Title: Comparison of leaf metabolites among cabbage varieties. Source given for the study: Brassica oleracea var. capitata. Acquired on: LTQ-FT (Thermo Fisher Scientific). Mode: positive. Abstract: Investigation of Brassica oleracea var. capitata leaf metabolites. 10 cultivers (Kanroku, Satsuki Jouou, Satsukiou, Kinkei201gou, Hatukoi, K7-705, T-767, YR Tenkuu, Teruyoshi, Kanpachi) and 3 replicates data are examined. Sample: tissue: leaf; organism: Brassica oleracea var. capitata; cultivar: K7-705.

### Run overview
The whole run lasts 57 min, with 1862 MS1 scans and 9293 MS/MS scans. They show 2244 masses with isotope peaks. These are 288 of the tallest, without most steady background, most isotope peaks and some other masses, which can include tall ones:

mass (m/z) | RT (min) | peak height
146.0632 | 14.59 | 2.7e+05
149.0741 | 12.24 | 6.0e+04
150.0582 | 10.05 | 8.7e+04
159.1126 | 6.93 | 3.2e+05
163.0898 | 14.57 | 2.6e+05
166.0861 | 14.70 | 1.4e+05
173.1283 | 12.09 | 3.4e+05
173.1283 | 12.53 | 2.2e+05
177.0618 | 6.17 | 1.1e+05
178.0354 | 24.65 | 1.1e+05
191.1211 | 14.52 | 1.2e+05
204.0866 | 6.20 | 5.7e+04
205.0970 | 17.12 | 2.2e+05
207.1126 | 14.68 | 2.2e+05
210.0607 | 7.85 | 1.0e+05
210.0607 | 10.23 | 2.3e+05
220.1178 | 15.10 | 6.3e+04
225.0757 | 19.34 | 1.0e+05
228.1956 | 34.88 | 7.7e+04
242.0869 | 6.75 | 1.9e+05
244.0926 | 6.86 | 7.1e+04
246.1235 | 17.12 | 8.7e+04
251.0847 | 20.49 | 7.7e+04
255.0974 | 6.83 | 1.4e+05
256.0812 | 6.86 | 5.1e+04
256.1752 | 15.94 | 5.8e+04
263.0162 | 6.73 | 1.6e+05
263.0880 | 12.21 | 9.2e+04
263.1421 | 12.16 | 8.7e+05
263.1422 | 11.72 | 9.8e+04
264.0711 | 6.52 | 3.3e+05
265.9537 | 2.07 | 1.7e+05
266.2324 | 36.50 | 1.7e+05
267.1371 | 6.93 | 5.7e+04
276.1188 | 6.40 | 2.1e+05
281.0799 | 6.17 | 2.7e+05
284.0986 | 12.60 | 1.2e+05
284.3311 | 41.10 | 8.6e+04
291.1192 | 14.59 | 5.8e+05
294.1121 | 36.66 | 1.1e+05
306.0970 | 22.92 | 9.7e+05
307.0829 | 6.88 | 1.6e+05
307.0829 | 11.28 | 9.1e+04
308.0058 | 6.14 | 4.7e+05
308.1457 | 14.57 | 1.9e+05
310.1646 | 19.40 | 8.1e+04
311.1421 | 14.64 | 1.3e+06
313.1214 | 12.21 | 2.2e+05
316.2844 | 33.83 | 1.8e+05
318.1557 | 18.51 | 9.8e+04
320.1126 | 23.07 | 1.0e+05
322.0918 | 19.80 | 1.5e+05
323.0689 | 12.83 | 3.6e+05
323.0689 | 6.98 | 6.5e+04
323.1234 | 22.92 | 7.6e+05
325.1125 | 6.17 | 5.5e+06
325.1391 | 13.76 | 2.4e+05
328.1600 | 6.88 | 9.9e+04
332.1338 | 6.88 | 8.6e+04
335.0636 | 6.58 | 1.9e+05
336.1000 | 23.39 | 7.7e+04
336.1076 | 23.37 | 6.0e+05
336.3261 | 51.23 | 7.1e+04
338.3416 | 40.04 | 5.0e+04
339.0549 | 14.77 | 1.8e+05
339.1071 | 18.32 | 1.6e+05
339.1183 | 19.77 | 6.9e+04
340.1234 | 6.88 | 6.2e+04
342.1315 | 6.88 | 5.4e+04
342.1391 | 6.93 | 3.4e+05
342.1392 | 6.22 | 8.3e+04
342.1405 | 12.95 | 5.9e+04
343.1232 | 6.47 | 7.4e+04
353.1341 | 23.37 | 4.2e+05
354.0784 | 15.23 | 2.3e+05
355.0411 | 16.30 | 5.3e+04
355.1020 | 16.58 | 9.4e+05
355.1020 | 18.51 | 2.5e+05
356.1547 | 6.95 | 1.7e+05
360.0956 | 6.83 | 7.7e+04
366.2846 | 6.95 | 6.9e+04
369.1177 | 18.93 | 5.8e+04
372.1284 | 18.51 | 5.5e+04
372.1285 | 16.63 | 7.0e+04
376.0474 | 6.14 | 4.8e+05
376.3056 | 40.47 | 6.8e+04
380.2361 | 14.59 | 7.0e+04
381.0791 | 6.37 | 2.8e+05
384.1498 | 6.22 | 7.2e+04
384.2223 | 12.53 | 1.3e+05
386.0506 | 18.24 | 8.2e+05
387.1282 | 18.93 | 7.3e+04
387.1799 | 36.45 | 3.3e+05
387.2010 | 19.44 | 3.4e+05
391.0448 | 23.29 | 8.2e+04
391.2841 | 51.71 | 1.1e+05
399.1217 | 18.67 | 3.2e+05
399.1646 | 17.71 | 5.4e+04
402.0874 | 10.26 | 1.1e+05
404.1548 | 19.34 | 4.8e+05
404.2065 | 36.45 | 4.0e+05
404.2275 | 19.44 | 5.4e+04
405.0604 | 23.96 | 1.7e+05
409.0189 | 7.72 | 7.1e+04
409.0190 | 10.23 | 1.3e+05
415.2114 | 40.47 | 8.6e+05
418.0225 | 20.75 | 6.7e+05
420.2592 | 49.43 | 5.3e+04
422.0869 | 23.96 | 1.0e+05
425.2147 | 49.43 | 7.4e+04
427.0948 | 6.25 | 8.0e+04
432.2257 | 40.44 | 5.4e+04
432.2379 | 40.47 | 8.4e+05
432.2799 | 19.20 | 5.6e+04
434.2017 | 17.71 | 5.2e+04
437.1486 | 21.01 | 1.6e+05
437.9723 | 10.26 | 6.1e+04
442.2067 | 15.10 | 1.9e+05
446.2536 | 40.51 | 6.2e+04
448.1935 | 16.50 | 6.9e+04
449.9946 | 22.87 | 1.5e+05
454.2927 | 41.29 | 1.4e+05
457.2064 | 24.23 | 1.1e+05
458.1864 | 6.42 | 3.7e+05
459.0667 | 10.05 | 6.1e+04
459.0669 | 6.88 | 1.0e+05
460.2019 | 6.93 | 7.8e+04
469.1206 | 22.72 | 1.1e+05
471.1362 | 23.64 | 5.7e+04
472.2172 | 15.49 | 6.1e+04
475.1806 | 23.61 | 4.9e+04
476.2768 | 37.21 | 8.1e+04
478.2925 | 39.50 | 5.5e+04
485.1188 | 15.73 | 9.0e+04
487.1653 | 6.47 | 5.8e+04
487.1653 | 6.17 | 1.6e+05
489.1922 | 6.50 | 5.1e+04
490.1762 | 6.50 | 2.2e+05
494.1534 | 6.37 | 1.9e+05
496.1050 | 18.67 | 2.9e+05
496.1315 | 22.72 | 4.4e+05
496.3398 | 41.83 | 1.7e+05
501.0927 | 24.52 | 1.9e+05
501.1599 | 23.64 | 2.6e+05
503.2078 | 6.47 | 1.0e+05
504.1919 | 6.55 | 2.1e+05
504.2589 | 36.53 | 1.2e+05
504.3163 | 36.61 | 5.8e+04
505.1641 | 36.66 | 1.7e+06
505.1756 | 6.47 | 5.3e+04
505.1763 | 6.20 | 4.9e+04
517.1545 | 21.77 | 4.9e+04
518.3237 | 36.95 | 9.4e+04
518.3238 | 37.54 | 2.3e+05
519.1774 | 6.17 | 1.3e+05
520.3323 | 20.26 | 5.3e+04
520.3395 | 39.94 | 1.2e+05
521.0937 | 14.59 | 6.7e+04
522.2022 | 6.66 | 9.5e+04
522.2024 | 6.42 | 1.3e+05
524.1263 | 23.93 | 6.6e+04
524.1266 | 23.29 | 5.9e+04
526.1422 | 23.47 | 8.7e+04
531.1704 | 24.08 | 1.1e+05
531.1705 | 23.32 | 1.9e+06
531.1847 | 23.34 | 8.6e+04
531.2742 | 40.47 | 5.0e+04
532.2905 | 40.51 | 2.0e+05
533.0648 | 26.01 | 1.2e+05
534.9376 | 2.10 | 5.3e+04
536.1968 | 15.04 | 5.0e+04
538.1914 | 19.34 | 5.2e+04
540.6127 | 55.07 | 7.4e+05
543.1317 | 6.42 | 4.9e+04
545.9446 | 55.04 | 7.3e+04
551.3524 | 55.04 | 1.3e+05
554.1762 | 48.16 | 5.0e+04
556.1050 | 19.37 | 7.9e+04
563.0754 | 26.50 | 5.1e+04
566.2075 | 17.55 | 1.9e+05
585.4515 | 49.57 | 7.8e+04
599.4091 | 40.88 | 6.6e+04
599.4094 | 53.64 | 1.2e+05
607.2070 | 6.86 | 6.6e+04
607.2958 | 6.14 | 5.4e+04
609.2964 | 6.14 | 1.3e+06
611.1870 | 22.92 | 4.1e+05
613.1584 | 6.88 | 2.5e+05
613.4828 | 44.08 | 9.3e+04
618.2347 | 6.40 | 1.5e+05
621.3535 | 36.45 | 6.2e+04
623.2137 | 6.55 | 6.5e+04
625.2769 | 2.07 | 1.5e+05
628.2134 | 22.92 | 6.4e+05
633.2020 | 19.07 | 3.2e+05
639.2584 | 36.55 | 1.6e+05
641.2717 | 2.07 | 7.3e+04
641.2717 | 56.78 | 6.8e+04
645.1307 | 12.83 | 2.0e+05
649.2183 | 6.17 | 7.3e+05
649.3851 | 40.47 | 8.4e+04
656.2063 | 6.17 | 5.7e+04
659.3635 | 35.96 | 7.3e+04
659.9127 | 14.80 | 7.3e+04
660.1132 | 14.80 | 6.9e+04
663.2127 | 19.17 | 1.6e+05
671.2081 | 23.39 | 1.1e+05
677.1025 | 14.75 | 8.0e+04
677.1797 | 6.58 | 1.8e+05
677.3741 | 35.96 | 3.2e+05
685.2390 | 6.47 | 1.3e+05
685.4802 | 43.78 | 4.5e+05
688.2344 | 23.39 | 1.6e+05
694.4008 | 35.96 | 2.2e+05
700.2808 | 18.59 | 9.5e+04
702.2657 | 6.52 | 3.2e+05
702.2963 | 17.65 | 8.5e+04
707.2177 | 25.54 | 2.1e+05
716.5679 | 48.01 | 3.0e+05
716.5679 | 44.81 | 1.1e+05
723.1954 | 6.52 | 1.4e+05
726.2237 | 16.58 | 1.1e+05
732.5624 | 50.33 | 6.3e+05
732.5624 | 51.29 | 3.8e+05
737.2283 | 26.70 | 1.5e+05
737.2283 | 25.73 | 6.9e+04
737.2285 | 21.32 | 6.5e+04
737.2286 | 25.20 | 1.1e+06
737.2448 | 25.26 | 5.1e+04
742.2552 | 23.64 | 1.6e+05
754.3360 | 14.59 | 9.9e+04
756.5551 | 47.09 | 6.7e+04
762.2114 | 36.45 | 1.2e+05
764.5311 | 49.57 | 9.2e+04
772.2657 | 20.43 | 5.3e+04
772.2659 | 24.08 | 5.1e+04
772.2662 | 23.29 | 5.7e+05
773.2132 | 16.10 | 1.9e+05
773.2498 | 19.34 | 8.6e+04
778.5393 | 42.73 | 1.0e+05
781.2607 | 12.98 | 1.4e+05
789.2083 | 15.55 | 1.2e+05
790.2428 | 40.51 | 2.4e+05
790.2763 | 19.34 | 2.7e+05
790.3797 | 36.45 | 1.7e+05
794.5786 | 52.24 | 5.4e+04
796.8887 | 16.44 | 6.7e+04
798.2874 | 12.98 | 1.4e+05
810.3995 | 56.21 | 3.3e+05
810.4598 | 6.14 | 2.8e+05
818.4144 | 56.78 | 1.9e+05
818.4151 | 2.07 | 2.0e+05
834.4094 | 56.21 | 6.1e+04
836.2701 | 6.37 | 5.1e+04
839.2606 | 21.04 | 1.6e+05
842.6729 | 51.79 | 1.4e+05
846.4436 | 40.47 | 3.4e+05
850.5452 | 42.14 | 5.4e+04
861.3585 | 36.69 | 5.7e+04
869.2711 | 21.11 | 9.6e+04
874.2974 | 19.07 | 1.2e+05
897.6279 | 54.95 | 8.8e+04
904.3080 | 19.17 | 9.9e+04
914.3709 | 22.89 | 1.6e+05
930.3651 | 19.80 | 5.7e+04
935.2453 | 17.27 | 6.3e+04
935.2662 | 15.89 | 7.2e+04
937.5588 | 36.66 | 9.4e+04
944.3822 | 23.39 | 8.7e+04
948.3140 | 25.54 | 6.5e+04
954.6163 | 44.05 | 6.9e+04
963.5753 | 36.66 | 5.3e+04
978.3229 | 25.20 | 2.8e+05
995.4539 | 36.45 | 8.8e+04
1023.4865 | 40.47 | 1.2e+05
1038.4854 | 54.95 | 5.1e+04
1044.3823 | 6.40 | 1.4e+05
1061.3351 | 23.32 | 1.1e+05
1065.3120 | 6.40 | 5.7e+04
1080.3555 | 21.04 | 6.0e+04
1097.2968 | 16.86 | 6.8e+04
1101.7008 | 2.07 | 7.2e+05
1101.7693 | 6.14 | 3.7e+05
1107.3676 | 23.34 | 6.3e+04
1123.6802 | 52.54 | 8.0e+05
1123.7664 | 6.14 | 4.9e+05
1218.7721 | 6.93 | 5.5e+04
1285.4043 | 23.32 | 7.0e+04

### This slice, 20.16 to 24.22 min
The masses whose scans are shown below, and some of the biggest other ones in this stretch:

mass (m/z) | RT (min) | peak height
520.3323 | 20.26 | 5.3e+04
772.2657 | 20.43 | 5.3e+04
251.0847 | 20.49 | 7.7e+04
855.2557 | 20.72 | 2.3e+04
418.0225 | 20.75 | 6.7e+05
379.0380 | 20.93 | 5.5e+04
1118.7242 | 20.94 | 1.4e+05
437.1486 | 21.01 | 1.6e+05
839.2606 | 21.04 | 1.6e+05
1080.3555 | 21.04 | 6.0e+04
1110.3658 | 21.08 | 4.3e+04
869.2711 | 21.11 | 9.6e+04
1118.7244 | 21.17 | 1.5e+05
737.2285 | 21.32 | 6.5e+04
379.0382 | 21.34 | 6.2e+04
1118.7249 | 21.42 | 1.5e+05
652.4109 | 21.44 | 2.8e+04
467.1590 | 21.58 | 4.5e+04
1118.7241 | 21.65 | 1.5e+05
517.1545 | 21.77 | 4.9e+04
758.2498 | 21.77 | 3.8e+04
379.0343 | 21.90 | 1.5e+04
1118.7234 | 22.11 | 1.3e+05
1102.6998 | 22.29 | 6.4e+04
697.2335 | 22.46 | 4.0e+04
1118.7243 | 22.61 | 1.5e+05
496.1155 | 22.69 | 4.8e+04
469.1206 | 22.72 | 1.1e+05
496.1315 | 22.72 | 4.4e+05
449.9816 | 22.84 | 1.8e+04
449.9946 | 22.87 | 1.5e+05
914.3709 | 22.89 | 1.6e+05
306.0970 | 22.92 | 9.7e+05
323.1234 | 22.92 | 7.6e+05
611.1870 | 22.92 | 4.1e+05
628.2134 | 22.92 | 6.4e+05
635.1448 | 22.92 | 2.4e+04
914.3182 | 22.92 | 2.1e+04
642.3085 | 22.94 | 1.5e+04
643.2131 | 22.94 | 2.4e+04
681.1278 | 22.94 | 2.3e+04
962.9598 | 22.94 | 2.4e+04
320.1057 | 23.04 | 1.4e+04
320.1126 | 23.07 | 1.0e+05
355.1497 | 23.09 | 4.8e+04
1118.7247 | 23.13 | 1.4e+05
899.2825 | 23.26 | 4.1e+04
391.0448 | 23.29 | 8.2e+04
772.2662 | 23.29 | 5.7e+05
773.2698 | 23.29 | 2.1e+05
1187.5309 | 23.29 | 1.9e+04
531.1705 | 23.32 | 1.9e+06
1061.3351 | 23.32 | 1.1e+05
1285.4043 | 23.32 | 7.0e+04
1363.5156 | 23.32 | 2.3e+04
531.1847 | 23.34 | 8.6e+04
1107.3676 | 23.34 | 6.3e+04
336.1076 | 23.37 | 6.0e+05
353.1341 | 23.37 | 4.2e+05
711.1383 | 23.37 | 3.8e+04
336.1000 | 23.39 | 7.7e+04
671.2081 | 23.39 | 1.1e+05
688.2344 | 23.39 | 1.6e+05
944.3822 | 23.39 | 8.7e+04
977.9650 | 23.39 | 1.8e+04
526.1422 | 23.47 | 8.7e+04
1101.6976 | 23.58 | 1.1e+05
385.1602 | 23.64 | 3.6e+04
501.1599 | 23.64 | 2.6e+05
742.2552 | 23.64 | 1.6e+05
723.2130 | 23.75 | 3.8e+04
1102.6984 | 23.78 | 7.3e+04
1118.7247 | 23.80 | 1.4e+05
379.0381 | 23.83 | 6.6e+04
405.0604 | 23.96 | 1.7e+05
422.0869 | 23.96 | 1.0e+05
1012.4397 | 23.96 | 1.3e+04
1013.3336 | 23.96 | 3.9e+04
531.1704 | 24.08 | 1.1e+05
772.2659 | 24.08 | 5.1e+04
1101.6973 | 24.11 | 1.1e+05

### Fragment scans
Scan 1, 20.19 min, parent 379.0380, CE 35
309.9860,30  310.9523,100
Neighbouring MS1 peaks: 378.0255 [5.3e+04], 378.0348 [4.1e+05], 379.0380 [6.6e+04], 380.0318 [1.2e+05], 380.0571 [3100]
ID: Likely inorganic or metal-containing ion. A better scan would help confirm this.

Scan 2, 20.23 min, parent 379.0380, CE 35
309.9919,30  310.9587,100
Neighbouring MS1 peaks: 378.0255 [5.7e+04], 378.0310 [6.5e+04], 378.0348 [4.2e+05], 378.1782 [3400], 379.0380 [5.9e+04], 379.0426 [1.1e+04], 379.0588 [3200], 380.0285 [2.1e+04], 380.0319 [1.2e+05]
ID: Likely inorganic or metal-containing ion. A better scan would help confirm this.

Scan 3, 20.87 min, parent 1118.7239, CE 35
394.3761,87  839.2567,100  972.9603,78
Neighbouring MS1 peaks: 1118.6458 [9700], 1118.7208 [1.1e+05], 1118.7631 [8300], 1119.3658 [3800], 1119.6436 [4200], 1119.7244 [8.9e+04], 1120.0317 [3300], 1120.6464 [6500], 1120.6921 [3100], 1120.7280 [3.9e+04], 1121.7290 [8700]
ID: Tentative composition C60H96N9O11+. Another ion of the same compound would help confirm this. Much of the strong signal is not assigned to this ion.

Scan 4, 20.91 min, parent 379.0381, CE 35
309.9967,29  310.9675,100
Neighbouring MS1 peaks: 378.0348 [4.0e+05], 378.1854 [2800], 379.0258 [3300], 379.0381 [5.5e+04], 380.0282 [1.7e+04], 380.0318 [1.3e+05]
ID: Likely inorganic or metal-containing ion. A better scan would help confirm this.

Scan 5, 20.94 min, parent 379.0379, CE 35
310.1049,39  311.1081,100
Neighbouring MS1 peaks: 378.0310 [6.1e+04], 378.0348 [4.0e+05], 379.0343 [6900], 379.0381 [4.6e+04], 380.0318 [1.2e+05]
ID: Likely inorganic or metal-containing ion. A better scan would help confirm this.

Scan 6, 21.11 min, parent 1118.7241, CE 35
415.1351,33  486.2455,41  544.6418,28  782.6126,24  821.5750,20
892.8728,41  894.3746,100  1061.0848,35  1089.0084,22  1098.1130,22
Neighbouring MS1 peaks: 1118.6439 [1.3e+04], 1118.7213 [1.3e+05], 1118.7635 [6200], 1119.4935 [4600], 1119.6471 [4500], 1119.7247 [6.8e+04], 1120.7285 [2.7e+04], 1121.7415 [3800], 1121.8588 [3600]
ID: Tentative composition C60H96N9O11+. Another ion of the same compound would help confirm this. Much of the strong signal is not assigned to this ion.

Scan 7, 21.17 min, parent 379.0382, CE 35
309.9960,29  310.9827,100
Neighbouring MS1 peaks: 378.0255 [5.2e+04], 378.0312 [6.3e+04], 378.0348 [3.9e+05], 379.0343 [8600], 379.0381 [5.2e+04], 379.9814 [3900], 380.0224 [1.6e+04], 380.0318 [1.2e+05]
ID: Likely inorganic or metal-containing ion. A better scan would help confirm this.

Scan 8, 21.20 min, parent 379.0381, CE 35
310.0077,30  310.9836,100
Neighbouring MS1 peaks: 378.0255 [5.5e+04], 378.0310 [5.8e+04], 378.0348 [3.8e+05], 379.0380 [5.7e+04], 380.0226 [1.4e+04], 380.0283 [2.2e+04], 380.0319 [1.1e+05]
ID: Likely inorganic or metal-containing ion. A better scan would help confirm this.

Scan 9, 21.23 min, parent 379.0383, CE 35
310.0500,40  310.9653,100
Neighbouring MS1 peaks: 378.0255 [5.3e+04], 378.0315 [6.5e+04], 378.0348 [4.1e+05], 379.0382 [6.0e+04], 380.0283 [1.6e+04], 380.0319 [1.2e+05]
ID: Likely inorganic or metal-containing ion. A better scan would help confirm this.

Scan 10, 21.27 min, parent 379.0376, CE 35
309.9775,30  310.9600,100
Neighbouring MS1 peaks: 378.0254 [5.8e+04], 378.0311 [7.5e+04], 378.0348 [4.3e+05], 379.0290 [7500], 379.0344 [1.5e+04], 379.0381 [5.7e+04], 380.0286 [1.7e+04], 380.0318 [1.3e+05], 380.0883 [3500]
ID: Likely inorganic or metal-containing ion. A better scan would help confirm this.

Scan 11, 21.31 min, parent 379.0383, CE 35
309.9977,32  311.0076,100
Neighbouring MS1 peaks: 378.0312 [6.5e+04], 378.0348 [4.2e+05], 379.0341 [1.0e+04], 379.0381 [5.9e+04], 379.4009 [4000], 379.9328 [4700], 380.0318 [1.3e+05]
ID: Likely inorganic or metal-containing ion. A better scan would help confirm this.

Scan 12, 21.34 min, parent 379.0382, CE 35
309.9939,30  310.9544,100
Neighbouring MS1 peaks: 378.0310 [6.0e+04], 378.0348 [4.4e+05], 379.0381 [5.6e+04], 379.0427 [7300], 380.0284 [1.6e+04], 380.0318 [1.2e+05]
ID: Likely inorganic or metal-containing ion. A better scan would help confirm this.

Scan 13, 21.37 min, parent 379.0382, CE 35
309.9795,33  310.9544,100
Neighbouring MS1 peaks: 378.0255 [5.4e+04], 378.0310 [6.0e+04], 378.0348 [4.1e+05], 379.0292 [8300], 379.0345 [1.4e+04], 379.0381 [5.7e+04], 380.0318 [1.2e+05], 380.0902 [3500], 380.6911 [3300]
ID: Likely inorganic or metal-containing ion. A better scan would help confirm this.

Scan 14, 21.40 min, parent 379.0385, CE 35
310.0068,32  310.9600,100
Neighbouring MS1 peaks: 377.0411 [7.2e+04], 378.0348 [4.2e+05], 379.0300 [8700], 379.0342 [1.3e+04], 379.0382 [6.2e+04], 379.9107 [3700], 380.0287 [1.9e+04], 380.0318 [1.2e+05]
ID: Likely inorganic or metal-containing ion. A better scan would help confirm this.

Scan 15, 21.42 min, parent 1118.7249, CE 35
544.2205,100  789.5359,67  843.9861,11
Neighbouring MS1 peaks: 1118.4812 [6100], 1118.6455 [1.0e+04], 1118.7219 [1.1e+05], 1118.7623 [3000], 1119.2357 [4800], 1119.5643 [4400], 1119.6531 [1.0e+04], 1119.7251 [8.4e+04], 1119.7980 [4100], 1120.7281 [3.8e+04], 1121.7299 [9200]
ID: Tentative composition C60H96N9O11+. Another ion of the same compound would help confirm this. Much of the strong signal is not assigned to this ion.

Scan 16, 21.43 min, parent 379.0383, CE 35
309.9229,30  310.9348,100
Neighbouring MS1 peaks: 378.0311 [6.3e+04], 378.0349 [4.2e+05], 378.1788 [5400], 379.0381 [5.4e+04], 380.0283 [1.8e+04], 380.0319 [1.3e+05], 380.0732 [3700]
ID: Likely inorganic or metal-containing ion. A better scan would help confirm this.

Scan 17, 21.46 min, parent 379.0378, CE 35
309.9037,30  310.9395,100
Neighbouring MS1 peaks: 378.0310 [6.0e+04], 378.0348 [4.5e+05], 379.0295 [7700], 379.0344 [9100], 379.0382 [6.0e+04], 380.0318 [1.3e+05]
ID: Likely inorganic or metal-containing ion. A better scan would help confirm this.

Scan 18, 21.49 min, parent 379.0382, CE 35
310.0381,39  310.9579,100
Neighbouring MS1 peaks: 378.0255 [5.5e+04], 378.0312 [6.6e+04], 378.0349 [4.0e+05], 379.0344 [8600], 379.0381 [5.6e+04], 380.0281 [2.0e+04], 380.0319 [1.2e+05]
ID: Likely inorganic or metal-containing ion. A better scan would help confirm this.

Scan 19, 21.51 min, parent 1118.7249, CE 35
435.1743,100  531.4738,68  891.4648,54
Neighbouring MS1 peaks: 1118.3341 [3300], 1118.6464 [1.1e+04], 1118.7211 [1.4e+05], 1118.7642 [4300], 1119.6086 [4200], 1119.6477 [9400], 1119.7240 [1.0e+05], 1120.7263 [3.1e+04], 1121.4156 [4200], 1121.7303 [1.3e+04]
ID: Tentative composition C60H96N9O11+. Another ion of the same compound would help confirm this.
Peak assignments:
- 891.4648: C45H63N8O11+

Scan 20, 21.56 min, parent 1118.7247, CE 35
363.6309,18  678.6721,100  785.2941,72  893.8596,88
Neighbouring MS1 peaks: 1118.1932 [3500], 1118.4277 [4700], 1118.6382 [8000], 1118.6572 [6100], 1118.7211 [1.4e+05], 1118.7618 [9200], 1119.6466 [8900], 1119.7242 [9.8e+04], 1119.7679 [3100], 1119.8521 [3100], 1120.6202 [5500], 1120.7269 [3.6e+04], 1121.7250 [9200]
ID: Tentative composition C60H96N9O11+. Another ion of the same compound would help confirm this. Much of the strong signal is not assigned to this ion.

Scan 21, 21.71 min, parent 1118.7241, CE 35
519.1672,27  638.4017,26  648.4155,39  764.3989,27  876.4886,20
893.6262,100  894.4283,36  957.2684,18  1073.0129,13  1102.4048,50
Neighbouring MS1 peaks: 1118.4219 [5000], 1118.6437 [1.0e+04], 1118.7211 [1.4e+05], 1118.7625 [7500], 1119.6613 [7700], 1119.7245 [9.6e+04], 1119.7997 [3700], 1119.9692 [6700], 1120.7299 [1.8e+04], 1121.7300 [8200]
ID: Tentative composition C60H96N9O11+. Another ion of the same compound would help confirm this.
Peak assignments:
- 876.4886: C46H66N7O10+

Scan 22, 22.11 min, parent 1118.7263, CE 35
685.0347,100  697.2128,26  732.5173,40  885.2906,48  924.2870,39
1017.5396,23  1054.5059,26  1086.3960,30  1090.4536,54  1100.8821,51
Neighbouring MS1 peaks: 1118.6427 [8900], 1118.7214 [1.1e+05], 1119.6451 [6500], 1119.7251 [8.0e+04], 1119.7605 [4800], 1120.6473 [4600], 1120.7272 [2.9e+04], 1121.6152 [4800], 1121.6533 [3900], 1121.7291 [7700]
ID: Tentative composition C60H96N9O11+. Another ion of the same compound would help confirm this. Much of the strong signal is not assigned to this ion.

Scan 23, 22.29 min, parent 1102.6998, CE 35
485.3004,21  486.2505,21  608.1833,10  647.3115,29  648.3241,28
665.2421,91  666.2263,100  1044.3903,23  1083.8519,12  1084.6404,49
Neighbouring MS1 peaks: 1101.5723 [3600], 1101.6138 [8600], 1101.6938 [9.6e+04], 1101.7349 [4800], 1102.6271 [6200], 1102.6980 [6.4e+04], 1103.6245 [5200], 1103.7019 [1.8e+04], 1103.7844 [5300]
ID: [M+H]+ of C60H92N8O11; a weak lead is Aureobasidin A, CCC(C)C1NC(=O)C2CCCN2C(=O)C(Cc2ccccc2)N(C)C(=O)C(Cc2ccccc2)NC(=O)C(C(C)C)N(C)C(=O)C(C(C)CC)OC(=O)C(C(C)(C)O)N(C)C(=O)C(CC(C)C)NC(=O)C(C(C)C)N(C)C1=O or something close to it. The selected precursor is its M+1 isotope peak.

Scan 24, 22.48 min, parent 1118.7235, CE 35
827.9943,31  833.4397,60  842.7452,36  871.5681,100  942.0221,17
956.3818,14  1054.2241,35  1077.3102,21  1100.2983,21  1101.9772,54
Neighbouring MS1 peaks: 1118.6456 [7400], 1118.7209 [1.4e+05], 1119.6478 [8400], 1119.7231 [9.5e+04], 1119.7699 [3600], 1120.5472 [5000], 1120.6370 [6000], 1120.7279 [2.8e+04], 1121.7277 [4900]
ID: Tentative composition C60H96N9O11+. Another ion of the same compound would help confirm this.

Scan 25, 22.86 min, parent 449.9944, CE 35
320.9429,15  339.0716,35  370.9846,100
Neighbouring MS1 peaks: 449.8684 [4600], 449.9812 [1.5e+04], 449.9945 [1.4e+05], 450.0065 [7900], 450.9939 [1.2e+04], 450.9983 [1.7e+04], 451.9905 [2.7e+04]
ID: Likely inorganic or metal-containing ion.

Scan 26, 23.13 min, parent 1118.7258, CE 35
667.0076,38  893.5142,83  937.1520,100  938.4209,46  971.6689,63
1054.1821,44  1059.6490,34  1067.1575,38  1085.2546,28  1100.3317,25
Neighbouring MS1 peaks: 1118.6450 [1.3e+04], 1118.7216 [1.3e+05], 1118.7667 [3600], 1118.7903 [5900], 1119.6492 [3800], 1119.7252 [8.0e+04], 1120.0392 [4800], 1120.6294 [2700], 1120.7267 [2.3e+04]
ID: Tentative composition C60H96N9O11+. Another ion of the same compound would help confirm this. Much of the strong signal is not assigned to this ion.

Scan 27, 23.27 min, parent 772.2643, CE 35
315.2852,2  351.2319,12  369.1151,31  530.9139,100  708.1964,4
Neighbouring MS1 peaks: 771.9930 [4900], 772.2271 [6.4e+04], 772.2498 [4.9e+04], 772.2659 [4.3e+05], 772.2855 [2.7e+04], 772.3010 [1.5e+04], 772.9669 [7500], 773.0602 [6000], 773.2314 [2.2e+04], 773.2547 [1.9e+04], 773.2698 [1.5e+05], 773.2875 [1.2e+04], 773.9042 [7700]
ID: Tentative composition C34H46NO19+. A better scan would help confirm this. Much of the strong signal is not assigned to this ion.

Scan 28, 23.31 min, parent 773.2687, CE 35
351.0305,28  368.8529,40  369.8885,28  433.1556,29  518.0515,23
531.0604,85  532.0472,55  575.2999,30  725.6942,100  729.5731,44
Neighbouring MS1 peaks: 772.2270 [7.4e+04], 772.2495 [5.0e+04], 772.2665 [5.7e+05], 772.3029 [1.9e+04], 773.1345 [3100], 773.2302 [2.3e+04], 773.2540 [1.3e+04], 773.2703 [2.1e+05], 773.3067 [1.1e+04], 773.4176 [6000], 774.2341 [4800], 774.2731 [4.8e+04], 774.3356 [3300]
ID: Tentative composition C34H46NO19+. The selected precursor is its M+1 isotope peak.

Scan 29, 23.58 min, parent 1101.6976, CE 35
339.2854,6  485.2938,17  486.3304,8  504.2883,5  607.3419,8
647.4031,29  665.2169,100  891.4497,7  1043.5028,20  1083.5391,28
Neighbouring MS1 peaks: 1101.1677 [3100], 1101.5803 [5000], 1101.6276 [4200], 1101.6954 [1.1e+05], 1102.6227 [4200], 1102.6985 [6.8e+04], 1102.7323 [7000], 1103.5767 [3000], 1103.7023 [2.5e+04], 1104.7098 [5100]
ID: [M+H]+ of C60H92N8O11; a weak lead is Aureobasidin A, CCC(C)C1NC(=O)C2CCCN2C(=O)C(Cc2ccccc2)N(C)C(=O)C(Cc2ccccc2)NC(=O)C(C(C)C)N(C)C(=O)C(C(C)CC)OC(=O)C(C(C)(C)O)N(C)C(=O)C(CC(C)C)NC(=O)C(C(C)C)N(C)C1=O or something close to it. A better scan would help confirm this.
Peak assignments:
- 665.2169: C31H33N6O11+

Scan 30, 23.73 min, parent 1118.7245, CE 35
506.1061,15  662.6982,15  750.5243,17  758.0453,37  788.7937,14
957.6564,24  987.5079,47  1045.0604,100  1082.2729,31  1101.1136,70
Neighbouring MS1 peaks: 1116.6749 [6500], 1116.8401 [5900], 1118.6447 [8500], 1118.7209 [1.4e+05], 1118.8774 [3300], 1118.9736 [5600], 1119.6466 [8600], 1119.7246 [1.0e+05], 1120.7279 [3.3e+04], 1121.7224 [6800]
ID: Tentative composition C60H96N9O11+. Another ion of the same compound would help confirm this. Much of the strong signal is not assigned to this ion.

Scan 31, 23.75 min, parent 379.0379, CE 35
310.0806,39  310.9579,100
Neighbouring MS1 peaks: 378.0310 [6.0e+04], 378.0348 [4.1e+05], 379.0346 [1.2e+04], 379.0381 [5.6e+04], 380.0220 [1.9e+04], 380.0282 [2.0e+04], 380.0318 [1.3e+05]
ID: Likely inorganic or metal-containing ion. A better scan would help confirm this.

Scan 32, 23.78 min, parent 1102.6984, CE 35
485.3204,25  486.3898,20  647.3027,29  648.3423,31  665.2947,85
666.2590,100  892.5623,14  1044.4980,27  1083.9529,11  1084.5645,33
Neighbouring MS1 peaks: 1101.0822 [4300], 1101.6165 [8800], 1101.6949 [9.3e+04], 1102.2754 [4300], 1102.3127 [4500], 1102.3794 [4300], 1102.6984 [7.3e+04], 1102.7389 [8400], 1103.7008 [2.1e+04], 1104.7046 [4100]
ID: [M+H]+ of C60H92N8O11; a weak lead is Aureobasidin A, CCC(C)C1NC(=O)C2CCCN2C(=O)C(Cc2ccccc2)N(C)C(=O)C(Cc2ccccc2)NC(=O)C(C(C)C)N(C)C(=O)C(C(C)CC)OC(=O)C(C(C)(C)O)N(C)C(=O)C(CC(C)C)NC(=O)C(C(C)C)N(C)C1=O or something close to it. The selected precursor is its M+1 isotope peak.

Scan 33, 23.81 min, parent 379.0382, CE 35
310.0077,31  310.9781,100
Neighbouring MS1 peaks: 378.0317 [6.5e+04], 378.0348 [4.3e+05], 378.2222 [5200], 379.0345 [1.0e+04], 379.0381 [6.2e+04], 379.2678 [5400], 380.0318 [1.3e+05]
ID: Likely inorganic or metal-containing ion. A better scan would help confirm this.

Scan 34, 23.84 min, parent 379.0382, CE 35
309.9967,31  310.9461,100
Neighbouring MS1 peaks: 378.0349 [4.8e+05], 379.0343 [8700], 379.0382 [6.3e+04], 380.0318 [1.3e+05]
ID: Likely inorganic or metal-containing ion. A better scan would help confirm this.

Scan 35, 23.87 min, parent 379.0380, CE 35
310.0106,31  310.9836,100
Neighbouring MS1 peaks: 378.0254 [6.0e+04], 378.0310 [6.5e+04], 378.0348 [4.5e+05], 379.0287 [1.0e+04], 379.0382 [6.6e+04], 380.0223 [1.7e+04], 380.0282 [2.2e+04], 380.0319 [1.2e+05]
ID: Likely inorganic or metal-containing ion. A better scan would help confirm this.

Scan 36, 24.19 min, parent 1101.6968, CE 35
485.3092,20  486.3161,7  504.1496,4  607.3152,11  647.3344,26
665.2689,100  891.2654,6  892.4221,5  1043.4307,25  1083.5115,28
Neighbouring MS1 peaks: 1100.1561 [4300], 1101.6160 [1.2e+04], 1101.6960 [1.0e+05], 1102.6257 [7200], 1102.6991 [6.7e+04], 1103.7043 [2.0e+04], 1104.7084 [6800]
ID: [M+H]+ of C60H92N8O11; a weak lead is Aureobasidin A, CCC(C)C1NC(=O)C2CCCN2C(=O)C(Cc2ccccc2)N(C)C(=O)C(Cc2ccccc2)NC(=O)C(C(C)C)N(C)C(=O)C(C(C)CC)OC(=O)C(C(C)(C)O)N(C)C(=O)C(CC(C)C)NC(=O)C(C(C)C)N(C)C1=O or something close to it.

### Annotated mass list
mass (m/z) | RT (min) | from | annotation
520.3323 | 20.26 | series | likely a PEG-type polymer or detergent, one of a series 44.026 Da apart in neutral mass
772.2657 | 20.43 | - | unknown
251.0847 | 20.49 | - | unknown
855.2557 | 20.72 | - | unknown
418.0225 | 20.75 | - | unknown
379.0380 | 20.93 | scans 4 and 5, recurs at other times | probably an inorganic or metal-containing ion (perhaps background, or a peak's tail)
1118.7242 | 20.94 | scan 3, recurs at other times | tentatively C60H96N9O11+ (the spectrum may be mixed) (perhaps background, or a peak's tail)
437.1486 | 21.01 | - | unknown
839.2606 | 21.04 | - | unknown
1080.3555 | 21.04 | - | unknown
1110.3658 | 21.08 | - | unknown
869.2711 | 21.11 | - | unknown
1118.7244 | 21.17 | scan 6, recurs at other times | tentatively C60H96N9O11+ (the spectrum may be mixed) (perhaps background, or a peak's tail)
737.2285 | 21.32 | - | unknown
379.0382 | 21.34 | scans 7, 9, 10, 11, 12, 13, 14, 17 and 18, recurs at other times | probably an inorganic or metal-containing ion (perhaps background, or a peak's tail)
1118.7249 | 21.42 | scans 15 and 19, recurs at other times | tentatively C60H96N9O11+ (the spectrum may be mixed) (perhaps background, or a peak's tail)
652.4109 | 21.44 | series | likely a PEG-type polymer or detergent, one of a series 44.026 Da apart in neutral mass
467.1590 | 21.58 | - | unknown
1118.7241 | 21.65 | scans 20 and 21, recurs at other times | tentatively C60H96N9O11+ (the spectrum may be mixed) (perhaps background, or a peak's tail)
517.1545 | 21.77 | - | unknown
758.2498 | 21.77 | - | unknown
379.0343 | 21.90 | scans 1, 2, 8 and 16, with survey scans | probably an isotope peak of 377.0375
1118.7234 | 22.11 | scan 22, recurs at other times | tentatively C60H96N9O11+ (the spectrum may be mixed) (perhaps background, or a peak's tail)
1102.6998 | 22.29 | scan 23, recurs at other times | perhaps an isotope peak of C60H93N8O11+ (perhaps background, or a peak's tail)
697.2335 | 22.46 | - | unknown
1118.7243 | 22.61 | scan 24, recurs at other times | tentatively C60H96N9O11+ (perhaps background, or a peak's tail)
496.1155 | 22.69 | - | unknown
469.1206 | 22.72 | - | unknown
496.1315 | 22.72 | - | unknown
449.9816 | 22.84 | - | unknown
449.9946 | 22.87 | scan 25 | probably an inorganic or metal-containing ion
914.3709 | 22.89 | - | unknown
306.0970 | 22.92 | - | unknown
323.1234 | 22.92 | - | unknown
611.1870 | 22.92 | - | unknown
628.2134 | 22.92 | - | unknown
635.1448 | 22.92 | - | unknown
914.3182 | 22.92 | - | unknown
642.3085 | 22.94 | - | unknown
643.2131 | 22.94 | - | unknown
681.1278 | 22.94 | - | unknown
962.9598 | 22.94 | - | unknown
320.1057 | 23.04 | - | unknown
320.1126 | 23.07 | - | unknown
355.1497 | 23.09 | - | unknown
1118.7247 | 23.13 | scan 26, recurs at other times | tentatively C60H96N9O11+ (the spectrum may be mixed) (perhaps background, or a peak's tail)
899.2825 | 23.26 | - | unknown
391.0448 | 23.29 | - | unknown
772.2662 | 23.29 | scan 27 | tentatively C34H46NO19+ (the spectrum may be mixed)
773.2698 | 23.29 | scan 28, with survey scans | probably an isotope peak of 772.2662
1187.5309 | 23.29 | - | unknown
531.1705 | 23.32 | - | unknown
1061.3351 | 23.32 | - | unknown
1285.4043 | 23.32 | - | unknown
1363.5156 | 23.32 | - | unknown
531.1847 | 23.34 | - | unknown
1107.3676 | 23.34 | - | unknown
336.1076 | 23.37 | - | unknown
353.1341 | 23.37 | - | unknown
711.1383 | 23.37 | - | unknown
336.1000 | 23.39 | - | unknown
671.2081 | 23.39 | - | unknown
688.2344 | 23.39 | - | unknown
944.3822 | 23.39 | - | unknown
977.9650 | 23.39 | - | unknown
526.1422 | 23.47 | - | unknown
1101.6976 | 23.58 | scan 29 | tentatively Aureobasidin A or an isomer, C60H92N8O11 [M+H]+
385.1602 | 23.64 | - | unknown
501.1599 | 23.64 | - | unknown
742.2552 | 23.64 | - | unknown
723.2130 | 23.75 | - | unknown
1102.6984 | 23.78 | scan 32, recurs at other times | perhaps an isotope peak of C60H93N8O11+ (perhaps background, or a peak's tail)
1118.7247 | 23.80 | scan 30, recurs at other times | tentatively C60H96N9O11+ (the spectrum may be mixed) (perhaps background, or a peak's tail)
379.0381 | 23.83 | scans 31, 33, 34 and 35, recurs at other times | probably an inorganic or metal-containing ion (perhaps background, or a peak's tail)
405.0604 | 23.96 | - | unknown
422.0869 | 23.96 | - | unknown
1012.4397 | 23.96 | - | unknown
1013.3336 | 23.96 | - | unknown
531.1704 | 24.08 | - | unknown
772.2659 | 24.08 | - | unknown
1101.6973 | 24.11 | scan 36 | tentatively Aureobasidin A or an isomer, C60H92N8O11 [M+H]+